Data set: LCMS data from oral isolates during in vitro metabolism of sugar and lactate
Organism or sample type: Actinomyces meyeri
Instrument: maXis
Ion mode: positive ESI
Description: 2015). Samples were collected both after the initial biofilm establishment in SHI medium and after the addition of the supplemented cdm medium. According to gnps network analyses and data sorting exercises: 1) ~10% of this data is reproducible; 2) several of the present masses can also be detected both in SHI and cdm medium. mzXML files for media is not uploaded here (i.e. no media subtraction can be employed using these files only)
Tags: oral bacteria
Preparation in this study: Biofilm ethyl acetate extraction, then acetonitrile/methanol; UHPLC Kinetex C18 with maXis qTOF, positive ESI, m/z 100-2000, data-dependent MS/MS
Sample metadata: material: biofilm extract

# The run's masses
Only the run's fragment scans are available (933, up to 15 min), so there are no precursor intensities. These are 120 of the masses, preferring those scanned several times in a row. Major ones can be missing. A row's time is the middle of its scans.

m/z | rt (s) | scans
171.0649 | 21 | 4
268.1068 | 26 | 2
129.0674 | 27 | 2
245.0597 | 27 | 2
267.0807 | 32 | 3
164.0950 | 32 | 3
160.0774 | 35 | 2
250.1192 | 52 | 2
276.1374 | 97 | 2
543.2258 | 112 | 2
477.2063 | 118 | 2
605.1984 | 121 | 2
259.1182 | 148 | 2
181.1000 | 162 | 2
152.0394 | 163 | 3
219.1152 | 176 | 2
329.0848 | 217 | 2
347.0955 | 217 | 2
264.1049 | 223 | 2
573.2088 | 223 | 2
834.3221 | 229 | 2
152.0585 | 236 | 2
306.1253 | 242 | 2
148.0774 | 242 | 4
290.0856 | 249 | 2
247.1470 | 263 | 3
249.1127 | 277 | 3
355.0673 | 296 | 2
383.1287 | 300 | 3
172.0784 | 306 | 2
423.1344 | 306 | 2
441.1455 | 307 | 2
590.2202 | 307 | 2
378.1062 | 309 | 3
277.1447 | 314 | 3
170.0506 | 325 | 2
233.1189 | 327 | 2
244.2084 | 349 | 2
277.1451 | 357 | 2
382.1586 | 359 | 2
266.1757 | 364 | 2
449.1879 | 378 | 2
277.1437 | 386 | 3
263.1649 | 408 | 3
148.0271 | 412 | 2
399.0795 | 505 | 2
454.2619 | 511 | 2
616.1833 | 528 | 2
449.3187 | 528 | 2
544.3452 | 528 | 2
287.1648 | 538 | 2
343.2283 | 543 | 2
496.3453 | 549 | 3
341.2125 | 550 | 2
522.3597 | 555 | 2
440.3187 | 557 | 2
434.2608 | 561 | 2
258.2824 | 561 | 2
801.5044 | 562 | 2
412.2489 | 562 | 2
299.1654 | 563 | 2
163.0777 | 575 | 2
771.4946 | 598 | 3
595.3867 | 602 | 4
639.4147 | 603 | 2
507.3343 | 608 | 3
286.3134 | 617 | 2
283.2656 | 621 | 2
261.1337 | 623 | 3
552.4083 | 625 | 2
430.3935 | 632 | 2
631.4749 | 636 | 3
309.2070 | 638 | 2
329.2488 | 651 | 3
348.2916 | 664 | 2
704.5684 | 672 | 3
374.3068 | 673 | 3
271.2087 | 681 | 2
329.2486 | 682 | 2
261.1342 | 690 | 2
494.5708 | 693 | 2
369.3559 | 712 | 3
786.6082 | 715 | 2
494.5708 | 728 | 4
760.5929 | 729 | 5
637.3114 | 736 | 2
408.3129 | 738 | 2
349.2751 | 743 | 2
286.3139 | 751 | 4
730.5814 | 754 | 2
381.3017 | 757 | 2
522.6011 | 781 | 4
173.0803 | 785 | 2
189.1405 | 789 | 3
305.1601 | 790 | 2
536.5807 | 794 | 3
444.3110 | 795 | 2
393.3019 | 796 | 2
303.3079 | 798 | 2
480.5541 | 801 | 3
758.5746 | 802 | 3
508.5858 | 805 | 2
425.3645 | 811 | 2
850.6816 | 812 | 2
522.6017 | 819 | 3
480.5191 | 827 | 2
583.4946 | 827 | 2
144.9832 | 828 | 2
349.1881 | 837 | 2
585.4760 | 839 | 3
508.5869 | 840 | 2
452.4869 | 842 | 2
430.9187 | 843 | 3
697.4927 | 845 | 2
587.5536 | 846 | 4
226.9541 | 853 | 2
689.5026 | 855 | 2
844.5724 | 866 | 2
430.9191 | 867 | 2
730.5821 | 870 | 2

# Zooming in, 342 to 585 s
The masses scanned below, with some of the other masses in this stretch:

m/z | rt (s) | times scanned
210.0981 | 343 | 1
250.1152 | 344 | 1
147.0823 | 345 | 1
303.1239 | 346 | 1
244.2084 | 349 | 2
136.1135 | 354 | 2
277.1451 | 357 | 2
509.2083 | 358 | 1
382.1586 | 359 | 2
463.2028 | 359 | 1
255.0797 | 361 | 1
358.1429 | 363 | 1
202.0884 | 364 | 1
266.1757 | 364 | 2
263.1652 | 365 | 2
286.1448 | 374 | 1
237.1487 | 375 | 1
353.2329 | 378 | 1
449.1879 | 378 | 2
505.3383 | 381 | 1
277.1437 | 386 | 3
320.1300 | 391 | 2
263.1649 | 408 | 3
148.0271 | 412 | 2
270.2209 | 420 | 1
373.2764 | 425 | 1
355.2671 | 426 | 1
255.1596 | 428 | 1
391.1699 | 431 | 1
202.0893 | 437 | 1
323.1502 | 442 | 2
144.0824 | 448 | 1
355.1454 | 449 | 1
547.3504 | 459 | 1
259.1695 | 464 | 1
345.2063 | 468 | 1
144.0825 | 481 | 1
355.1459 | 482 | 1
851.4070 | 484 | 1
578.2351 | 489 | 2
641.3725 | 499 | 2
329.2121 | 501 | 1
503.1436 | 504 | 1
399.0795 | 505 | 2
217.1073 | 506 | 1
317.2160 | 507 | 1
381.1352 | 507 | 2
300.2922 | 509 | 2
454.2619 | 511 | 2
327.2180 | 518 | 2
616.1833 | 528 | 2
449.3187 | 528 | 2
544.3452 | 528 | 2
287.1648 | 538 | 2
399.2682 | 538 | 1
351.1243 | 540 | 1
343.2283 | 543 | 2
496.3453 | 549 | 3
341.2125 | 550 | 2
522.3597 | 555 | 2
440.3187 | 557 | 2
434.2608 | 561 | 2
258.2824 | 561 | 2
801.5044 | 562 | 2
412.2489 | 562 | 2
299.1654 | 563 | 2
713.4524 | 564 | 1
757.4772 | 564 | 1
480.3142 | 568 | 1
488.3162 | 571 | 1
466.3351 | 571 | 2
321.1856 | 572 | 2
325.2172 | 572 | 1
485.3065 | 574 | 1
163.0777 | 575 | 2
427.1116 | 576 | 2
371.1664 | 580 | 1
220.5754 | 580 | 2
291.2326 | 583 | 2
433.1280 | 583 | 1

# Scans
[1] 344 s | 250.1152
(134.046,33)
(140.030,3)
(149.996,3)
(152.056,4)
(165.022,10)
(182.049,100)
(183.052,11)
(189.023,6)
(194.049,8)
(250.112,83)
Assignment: Likely formula C11H15N5S ([M+H]+, ion C11H16N5S+). Likely class: Imidazopyrimidines.
Peaks: 250.112 = C11H16N5S+ (precursor); 194.049 = C7H8N5S+ loss of C4H8; 182.049 = C6H8N5S+ loss of C5H8; 165.022 = C6H5N4S+ loss of C5H11N; 134.046 = C5H4N5+ loss of C6H12S
Chance of each structure for C11H15N5S [M+H]+: N-(3-methylbut-2-enyl)-2-methylsulfanyl-7H-purin-6-amine, CSc1nc(NCC=C(C)C)c2[nH]cnc2n1 (0.34); none of these (0.66)

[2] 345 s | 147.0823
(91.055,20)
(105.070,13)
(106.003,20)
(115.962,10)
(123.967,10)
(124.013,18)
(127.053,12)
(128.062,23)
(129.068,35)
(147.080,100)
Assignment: Likely formula C10H10O ([M+H]+, ion C10H11O+).

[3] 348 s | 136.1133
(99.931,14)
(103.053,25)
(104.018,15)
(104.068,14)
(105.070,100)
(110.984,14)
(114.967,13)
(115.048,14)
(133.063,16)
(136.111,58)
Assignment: The ion is C9H14N+.

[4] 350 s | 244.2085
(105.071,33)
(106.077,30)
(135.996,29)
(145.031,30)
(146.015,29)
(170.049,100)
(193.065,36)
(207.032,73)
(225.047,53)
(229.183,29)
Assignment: Ion formula probably C17H26N+. This scan alone may not settle the call. Much of the strong signal is not assigned to this ion.

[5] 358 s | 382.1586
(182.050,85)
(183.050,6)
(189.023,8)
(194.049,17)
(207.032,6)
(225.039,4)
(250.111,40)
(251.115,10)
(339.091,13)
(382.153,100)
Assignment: [M+H]+ of C16H23N5O4S; best candidate, uncertain: CSc1nc(NCC=C(C)C)c2ncn(C3OC(CO)C(O)C3O)c2n1.
Peaks: 382.153 = C16H24N5O4S+ (precursor); 250.111 = C11H16N5S+ loss of C5H8O4
Chance of each structure for C16H23N5O4S [M+H]+: CSc1nc(NCC=C(C)C)c2ncn(C3OC(CO)C(O)C3O)c2n1 (0.68); none of these (0.32)

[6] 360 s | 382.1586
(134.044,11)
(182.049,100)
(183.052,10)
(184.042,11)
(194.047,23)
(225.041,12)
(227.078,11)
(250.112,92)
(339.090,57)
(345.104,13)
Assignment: Ion formula probably C16H24N5O4S+. This scan alone may not settle the call.
Peaks: 250.112 = C11H16N5S+ loss of C5H8O4; 225.041 = C8H9N4O2S+ loss of C8H15NO2; 184.042 = C8H10NO2S+ loss of C8H14N4O2; 134.044 = C4H8NO4+
Chance of each structure for C16H23N5O4S [M+H]+: CSc1nc(NCC=C(C)C)c2ncn(C3OC(CO)C(O)C3O)c2n1 (0.28); C=C(C)CCNc1nc(SC)nc2c1ncn2C1OC(CO)C(O)C1O (0.07); none of these (0.65)

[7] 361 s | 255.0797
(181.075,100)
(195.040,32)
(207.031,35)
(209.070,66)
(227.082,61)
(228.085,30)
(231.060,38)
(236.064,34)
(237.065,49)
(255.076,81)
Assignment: Ion formula probably C14H11N2O3+. This scan alone may not settle the call.

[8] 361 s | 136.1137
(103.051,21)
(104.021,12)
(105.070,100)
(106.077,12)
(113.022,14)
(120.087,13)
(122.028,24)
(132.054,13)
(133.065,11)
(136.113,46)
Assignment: Ion formula probably C9H14N+.

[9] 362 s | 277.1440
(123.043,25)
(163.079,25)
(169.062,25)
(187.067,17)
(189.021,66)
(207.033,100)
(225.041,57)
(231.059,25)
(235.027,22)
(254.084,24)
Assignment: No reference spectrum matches. No confident formula.

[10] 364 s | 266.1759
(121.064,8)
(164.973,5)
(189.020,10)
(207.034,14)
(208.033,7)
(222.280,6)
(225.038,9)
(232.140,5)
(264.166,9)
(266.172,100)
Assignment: Ion formula probably C15H24NO3+.

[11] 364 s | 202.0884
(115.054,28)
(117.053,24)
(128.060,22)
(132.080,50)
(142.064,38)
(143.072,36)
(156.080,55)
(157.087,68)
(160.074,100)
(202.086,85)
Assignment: Likely formula C12H11NO2 ([M+H]+, ion C12H12NO2+).
Peaks: 202.086 = C12H12NO2+ (precursor); 160.074 = C10H10NO+ loss of C2H2O; 156.080 = C11H10N+ loss of CH2O2; 142.064 = C10H8N+ loss of C2H4O2; 132.080 = C9H10N+ loss of C3H2O2; 115.054 = C9H7+ loss of C3H5NO2

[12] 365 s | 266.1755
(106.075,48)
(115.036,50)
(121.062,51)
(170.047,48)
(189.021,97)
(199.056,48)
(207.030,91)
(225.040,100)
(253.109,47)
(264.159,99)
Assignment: The ion is C13H25NNaO3+. This ion alone may not settle the call.

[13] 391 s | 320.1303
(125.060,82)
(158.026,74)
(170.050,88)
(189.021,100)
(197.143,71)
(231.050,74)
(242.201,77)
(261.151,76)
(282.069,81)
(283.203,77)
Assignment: Ion formula probably C18H19NNaO3+. This ion alone may not settle the call.

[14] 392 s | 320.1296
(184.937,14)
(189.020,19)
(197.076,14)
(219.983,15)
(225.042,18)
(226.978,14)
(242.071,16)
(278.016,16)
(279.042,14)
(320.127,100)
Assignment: Ion formula probably C18H19NNaO3+. This ion alone may not settle the call.

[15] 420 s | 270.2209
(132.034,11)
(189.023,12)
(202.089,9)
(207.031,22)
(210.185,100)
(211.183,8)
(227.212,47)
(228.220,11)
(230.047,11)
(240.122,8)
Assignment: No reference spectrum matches. No confident formula. Neutral losses: HNCO to 227.212.

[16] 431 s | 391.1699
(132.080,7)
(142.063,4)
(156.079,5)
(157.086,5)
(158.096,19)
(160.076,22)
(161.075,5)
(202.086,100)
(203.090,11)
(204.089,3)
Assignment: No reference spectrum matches. Formula candidates: C20H27N2O4S+, score 0.22.

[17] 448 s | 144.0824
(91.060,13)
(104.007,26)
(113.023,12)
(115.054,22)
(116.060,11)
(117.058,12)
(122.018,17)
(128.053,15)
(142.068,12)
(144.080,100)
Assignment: Ion formula probably C10H10N+. This scan alone may not settle the call.

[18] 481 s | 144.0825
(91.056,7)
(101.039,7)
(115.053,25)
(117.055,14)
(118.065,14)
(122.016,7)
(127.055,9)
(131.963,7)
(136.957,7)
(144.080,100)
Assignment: The ion is C10H10N+.
Peaks: 144.080 = C10H10N+ (precursor); 127.055 = C10H7+ loss of NH3; 118.065 = C8H8N+ loss of C2H2; 115.053 = C9H7+ loss of CH3N; 101.039 = C8H5+ loss of C2H5N

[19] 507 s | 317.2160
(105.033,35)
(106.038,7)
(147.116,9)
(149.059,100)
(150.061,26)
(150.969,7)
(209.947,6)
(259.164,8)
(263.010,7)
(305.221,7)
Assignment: Ion formula probably C20H29O3+. This scan alone may not settle the call.
Peaks: 149.059 = C9H9O2+ loss of C11H20O; 147.116 = C11H15+ loss of C9H14O3; 105.033 = C7H5O+

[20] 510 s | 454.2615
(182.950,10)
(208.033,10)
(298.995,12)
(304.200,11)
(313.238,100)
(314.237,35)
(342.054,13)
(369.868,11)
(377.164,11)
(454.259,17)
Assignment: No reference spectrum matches. No confident formula. Neutral losses: C2H8NO4P to 313.238.

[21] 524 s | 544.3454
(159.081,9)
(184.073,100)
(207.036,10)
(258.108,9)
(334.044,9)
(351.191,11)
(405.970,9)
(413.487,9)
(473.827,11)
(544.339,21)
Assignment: Likely formula C28H50NO7P ([M+H]+, ion C28H51NO7P+). This scan alone may not settle the call.
Peaks: 544.339 = C28H51NO7P+ (precursor); 351.191 = C16H32O6P+ loss of C12H19NO; 258.108 = C8H21NO6P+; 159.081 = C11H11O+

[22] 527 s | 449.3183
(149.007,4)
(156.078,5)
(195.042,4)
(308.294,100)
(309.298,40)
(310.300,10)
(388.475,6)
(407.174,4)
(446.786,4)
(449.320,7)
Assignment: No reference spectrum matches. Formula candidates: C29H41N2O2+, score 0.12. Neutral losses: C2H8NO4P to 308.294.

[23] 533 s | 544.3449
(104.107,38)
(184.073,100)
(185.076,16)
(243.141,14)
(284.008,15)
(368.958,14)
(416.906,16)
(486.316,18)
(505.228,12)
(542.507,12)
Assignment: Level 3: LPC 20:4 | C28H50NO7P | [M+H]+.
Peaks: 104.107 = C5H14NO+

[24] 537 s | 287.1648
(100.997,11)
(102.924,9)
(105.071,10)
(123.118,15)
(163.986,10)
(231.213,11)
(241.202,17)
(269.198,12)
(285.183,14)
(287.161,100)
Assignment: Ion formula probably C18H23O3+. The call may need more than this one scan.

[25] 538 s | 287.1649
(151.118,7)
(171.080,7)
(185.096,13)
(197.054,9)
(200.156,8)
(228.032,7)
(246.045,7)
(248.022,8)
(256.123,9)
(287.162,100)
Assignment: Ion formula probably C18H23O3+.

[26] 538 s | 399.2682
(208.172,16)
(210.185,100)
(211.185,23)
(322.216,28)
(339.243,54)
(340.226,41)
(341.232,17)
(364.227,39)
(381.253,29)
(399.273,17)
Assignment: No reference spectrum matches. No confident formula. Neutral losses: H2O to 381.253, H2O + NH3 to 364.227, C2H4O2 to 339.243.

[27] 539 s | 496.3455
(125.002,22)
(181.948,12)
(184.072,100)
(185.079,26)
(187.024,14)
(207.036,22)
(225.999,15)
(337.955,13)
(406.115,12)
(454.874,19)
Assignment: The ion is C24H51NO7P+. This scan alone may not settle the call.

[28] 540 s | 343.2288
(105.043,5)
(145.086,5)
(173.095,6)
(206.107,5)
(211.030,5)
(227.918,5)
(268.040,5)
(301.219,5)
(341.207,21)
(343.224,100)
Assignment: Ion formula probably C20H32NaO3+. This ion alone may not settle the call.

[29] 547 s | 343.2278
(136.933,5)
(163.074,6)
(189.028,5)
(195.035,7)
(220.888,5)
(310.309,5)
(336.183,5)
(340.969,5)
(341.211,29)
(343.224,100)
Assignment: Ion formula probably C20H32NaO3+. This scan alone may not settle the call.

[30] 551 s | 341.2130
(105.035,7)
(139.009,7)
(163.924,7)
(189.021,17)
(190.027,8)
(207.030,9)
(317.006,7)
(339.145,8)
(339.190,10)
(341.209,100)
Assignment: Ion formula probably C22H29O3+. This scan alone may not settle the call.

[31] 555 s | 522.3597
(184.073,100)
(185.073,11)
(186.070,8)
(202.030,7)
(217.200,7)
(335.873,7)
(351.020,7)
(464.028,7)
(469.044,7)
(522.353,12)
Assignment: Ion formula probably C26H53NO7P+.

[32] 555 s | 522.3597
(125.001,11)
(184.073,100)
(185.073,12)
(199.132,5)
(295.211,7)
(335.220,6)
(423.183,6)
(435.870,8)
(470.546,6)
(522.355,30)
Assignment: The ion is C26H53NO7P+.
Peaks: 522.355 = C26H53NO7P+ (precursor); 199.132 = C11H19O3+; 125.001 = C2H6O4P+

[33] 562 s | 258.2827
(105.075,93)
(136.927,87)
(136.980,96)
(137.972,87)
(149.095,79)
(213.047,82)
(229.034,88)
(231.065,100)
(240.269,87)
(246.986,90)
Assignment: Ion formula probably C16H36NO+. This scan alone may not settle the call.

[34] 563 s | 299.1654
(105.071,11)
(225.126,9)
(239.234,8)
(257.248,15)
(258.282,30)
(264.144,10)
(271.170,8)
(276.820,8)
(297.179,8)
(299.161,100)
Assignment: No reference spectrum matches. No confident formula. Neutral losses: CO to 271.170.

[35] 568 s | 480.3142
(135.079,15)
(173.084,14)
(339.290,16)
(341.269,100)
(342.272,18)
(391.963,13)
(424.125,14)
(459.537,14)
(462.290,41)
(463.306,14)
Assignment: Ion formula probably C23H47NO7P+. This scan alone may not settle the call.
Peaks: 341.269 = C20H37O4+ loss of C3H10NO3P; 339.290 = C21H39O3+ loss of C2H8NO4P; 135.079 = C9H11O+

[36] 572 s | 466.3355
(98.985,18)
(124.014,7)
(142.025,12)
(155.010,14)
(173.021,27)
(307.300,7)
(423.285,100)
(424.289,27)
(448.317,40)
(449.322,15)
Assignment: Likely formula C23H48NO6P ([M+H]+, ion C23H49NO6P+).
Peaks: 448.317 = C23H47NO5P+ loss of H2O; 423.285 = C21H44O6P+ loss of C2H5N; 307.300 = C21H39O+; 173.021 = C3H10O6P+; 155.010 = C3H8O5P+; 142.025 = C2H9NO4P+; 124.014 = C2H7NO3P+; 98.985 = H4O4P+

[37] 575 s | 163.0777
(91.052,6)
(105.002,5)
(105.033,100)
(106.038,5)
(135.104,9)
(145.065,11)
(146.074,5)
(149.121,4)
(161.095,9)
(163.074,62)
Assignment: Likely formula C10H10O2 ([M+H]+, ion C10H11O2+). This scan alone may not settle the call.
Peaks: 163.074 = C10H11O2+ (precursor); 145.065 = C10H9O+ loss of H2O; 105.033 = C7H5O+ loss of C3H6O; 91.052 = C7H7+ loss of C3H4O2
Chance of each structure for C10H10O2 [M+H]+: Benzoylacetone, CC(=O)CC(=O)c1ccccc1 (0.31); Allyl benzoate, C=CCOC(=O)c1ccccc1 (0.07); 1-(7-methoxycyclohepta-1,3,4,6-tetraen-1-yl)ethanone, COC1=CC=C=CC=C1C(C)=O (0.04); none of these (0.58)

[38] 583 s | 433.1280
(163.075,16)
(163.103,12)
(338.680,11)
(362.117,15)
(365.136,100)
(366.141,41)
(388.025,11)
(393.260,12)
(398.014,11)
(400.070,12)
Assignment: Ion formula probably C23H22NaO7+.
Peaks: 163.075 = C10H11O2+

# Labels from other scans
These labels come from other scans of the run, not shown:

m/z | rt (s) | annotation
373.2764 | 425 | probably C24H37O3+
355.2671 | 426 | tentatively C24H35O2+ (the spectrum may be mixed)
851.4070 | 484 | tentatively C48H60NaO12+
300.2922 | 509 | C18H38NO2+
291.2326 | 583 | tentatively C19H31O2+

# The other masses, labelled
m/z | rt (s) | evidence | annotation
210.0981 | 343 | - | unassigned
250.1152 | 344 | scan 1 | probably C11H15N5S [M+H]+
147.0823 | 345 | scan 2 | probably C10H10O [M+H]+
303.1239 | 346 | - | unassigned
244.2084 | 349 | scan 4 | tentatively C17H26N+ (the spectrum may be mixed)
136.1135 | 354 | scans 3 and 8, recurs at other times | probably C9H14N+ (perhaps background, or a peak's tail)
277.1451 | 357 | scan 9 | unassigned
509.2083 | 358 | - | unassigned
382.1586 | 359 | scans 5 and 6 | tentatively CSc1nc(NCC=C(C)C)c2ncn(C3OC(CO)C(O)C3O)c2n1, C16H23N5O4S [M+H]+
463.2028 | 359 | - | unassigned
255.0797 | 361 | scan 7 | tentatively C14H11N2O3+
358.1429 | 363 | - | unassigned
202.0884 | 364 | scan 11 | probably C12H11NO2 [M+H]+
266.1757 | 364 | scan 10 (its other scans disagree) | tentatively C15H24NO3+
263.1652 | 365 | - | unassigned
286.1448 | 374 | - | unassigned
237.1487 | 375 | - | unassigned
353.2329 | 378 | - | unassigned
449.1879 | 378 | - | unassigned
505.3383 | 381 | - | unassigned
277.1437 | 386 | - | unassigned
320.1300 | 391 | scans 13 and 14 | tentatively C18H19NNaO3+
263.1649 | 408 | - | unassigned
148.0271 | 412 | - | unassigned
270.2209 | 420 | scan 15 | unassigned
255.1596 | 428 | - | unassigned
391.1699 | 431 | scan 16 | unassigned
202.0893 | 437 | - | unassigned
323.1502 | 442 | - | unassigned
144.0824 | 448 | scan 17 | tentatively C10H10N+
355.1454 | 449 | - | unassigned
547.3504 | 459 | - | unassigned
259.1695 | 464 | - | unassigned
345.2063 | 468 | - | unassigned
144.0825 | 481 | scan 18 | C10H10N+
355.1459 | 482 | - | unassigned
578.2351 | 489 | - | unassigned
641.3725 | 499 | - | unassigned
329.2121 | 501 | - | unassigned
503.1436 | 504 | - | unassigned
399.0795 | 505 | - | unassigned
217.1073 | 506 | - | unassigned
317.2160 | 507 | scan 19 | tentatively C20H29O3+
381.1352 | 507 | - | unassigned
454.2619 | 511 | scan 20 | unassigned
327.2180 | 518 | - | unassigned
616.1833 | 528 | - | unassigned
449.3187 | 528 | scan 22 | unassigned
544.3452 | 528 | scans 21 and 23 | LPC 20:4, C28H50NO7P [M+H]+
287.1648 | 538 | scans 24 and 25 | tentatively C18H23O3+
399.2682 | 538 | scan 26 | unassigned
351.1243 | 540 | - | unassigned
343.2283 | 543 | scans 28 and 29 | tentatively C20H32NaO3+
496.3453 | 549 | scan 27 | probably C24H51NO7P+
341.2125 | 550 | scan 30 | tentatively C22H29O3+
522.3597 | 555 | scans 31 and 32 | tentatively C26H53NO7P+
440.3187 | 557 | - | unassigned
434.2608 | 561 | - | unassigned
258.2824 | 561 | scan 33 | tentatively C16H36NO+
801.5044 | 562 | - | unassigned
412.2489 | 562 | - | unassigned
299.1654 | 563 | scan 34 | unassigned
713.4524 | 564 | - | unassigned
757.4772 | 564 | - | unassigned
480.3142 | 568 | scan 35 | tentatively C23H47NO7P+
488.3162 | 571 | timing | probably [M+Na]+ of the molecule that gives 466.3351 (C23H48NO6P)
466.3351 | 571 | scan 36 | probably C23H48NO6P [M+H]+
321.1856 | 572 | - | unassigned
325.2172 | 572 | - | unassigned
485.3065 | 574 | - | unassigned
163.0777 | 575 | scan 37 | probably C10H10O2 [M+H]+
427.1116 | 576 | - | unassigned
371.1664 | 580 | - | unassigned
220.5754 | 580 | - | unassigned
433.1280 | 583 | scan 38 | tentatively C23H22NaO7+

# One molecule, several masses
- At 571 s, 2 masses probably come from one molecule, C23H48NO6P: 466.3351 [M+H]+ and 488.3162 [M+Na]+.